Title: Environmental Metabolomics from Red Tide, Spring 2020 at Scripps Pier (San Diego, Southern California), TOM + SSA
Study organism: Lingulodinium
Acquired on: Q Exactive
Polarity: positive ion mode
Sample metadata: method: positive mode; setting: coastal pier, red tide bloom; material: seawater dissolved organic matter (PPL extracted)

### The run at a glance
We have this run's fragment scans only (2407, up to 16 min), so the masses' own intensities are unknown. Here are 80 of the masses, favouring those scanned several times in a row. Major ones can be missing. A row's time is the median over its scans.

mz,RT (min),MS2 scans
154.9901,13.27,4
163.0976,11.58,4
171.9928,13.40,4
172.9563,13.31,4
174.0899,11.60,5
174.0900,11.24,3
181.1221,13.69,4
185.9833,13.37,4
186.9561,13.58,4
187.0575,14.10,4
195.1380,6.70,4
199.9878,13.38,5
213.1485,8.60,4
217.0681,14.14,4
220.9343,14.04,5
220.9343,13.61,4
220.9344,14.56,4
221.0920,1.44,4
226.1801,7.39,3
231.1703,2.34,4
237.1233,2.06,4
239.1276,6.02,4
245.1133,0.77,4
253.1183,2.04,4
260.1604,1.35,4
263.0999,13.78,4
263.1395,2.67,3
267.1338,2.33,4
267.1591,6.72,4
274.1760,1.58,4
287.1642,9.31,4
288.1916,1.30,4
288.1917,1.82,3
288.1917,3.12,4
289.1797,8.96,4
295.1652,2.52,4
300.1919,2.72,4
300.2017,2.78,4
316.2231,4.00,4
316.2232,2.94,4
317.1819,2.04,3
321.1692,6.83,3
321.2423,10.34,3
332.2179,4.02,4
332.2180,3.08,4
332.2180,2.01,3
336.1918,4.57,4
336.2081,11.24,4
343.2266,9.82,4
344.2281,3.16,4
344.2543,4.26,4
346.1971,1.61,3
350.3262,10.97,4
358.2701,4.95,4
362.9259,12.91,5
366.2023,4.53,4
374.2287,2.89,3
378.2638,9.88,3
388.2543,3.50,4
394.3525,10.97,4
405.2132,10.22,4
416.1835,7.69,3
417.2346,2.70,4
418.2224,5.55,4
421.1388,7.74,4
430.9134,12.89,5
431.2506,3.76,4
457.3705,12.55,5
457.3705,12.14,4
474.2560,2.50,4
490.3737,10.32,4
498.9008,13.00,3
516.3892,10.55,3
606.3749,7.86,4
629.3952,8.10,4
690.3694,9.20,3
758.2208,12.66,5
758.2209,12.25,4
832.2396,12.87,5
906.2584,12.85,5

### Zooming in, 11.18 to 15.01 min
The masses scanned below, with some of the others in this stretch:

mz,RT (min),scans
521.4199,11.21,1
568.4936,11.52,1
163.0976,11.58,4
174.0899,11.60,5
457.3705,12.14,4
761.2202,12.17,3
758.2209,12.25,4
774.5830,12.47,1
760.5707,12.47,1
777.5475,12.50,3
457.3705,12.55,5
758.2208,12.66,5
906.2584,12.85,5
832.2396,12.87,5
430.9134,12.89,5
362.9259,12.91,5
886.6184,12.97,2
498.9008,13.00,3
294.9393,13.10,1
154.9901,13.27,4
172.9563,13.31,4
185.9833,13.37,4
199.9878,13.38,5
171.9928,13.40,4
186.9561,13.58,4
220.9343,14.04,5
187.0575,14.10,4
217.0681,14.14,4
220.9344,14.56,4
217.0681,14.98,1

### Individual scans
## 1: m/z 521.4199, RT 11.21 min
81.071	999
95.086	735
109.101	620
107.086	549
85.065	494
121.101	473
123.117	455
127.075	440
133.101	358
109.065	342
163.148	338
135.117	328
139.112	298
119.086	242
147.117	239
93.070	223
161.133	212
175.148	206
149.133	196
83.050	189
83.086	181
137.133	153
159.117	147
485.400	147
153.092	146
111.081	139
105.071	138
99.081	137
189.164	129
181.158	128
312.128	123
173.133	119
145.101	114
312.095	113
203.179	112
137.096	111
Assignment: Ion C32H57O5+, likely [M+H]+ of C32H56O5; structure open. Confidence 0.85.
Fragment ions:
81.071: C6H9+
83.050: C5H7O+
83.086: C6H11+
85.065: C5H9O+
93.070: C7H9+
95.086: C7H11+
99.081: C6H11O+
105.071: C8H9+
107.086: C8H11+
109.065: C7H9O+
109.101: C8H13+
111.081: C7H11O+
119.086: C9H11+
121.101: C9H13+
123.117: C9H15+
127.075: C7H11O2+
133.101: C10H13+
135.117: C10H15+
137.096: C9H13O+
137.133: C10H17+
139.112: C9H15O+
145.101: C11H13+
147.117: C11H15+
149.133: C11H17+
153.092: C9H13O2+
159.117: C12H15+
161.133: C12H17+
163.148: C12H19+
173.133: C13H17+
175.148: C13H19+
189.164: C14H21+
203.179: C15H23+
485.400: C32H53O3+ loss of 2 H2O

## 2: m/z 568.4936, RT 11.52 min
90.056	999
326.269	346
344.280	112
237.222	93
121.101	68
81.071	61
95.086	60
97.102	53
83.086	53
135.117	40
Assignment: Ion C34H66NO5+, likely [M+H]+ of C34H65NO5; structure open. Confidence 1.00. Likely class: Carboxylic acids and derivatives.
Candidates for C34H65NO5 [M+H]+, with the chance of each:
COC(=O)CNC(=O)CC(CCCCCCCCCCC(C)C)OC(=O)CCCCCCCCCCCC(C)C (in silico): 0.08
CCCCCCCCCCCCCC(CC(=O)NCC(=O)OC)OC(=O)CCCCCCCCCCCC(C)C (in silico): 0.07
other: 0.85
Fragment ions:
81.071: C6H9+
83.086: C6H11+
90.056: C3H8NO2+
95.086: C7H11+
97.102: C7H13+
121.101: C9H13+
135.117: C10H15+
237.222: C16H29O+
326.269: C19H36NO3+
344.280: C19H38NO4+

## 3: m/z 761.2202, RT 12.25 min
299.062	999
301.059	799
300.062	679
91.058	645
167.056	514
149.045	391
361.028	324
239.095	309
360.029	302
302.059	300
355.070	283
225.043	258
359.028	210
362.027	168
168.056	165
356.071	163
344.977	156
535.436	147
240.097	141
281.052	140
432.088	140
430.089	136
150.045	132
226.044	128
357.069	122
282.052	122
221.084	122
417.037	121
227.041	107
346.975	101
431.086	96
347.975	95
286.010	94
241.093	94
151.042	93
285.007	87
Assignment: Small ions: 149.045 C5H9O5+. Formula: undetermined. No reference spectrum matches.

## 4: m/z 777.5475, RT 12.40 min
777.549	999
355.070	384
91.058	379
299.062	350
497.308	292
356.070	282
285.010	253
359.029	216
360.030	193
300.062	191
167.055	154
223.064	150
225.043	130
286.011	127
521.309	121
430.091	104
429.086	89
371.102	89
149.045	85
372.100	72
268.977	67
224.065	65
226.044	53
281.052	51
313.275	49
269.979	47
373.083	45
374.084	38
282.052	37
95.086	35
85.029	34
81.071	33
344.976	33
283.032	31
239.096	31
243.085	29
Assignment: Small ions: 149.045 C5H9O5+, 85.029 C4H5O2+. Formula: undetermined. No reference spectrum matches.

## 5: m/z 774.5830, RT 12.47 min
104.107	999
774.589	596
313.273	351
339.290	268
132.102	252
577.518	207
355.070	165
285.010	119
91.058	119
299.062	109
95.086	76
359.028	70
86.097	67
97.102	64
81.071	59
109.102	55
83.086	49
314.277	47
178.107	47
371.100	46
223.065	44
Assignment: Small ions: 132.102 C6H14NO2+, 109.102 C8H13+, 104.107 C5H14NO+, 95.086 C7H11+. Often a marker: 104.107 (choline); isomers are possible. Formula: undetermined. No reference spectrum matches.

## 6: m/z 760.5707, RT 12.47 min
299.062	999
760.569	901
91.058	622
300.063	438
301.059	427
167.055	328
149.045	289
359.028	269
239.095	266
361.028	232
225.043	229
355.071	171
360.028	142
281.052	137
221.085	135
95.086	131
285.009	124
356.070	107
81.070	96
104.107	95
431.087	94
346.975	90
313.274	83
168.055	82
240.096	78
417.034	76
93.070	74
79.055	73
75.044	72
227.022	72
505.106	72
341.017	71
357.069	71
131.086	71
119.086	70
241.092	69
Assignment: Small ions: 149.045 C5H9O5+, 131.086 C10H11+, 104.107 C5H14NO+, 95.086 C7H11+, 93.070 C7H9+, 81.070 C6H9+, 75.044 C3H7O2+. Formula: undetermined. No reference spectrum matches.

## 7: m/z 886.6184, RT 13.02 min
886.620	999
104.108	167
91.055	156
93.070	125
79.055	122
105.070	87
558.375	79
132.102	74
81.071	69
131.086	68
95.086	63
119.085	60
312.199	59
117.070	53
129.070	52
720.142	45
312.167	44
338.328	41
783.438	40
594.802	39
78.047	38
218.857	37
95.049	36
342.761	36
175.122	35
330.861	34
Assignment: Best ion formula, uncertain: C55H84NO8+.
Fragment ions:
78.047: C6H6+•
79.055: C6H7+
81.071: C6H9+
91.055: C7H7+
93.070: C7H9+
95.049: C6H7O+
95.086: C7H11+
104.108: C5H14NO+
105.070: C8H9+
117.070: C9H9+
119.085: C9H11+
129.070: C10H9+
131.086: C10H11+
132.102: C6H14NO2+
312.167: C12H26NO8+
886.620: C55H84NO8+ precursor

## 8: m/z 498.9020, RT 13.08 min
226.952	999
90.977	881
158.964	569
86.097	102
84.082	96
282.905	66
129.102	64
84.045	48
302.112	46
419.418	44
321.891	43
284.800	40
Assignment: Likely salt cluster ion. Confidence 0.96.

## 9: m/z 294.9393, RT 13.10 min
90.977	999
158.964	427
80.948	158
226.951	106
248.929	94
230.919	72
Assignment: Likely salt cluster ion. Confidence 0.80.

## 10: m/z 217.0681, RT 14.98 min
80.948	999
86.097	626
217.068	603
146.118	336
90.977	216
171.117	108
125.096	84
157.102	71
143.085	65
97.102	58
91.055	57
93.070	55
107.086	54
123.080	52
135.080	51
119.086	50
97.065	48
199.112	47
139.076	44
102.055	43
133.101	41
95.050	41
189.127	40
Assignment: Small ions: 157.102 C12H13+, 143.085 C11H11+, 93.070 C7H9+, 91.055 C7H7+. Formula: undetermined. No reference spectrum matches.

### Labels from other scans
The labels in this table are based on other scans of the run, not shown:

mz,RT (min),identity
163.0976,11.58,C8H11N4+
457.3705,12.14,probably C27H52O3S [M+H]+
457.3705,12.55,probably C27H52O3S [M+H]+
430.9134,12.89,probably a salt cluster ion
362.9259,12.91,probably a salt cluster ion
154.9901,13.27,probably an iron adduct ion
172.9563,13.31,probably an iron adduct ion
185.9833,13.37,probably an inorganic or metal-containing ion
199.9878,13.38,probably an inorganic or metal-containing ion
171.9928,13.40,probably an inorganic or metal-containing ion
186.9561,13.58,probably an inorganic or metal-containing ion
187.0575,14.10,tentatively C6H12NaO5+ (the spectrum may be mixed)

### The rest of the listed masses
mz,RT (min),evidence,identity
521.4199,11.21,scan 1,probably C32H56O5 [M+H]+
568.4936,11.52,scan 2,probably C34H65NO5 [M+H]+
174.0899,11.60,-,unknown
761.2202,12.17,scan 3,unknown
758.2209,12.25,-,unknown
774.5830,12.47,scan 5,unknown
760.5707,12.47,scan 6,unknown
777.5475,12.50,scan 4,unknown
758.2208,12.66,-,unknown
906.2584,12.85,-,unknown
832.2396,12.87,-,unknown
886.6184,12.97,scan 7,tentatively C55H84NO8+
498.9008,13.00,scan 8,probably a salt cluster ion
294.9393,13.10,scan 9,probably a salt cluster ion
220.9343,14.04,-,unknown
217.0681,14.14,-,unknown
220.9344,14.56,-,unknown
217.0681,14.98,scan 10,unknown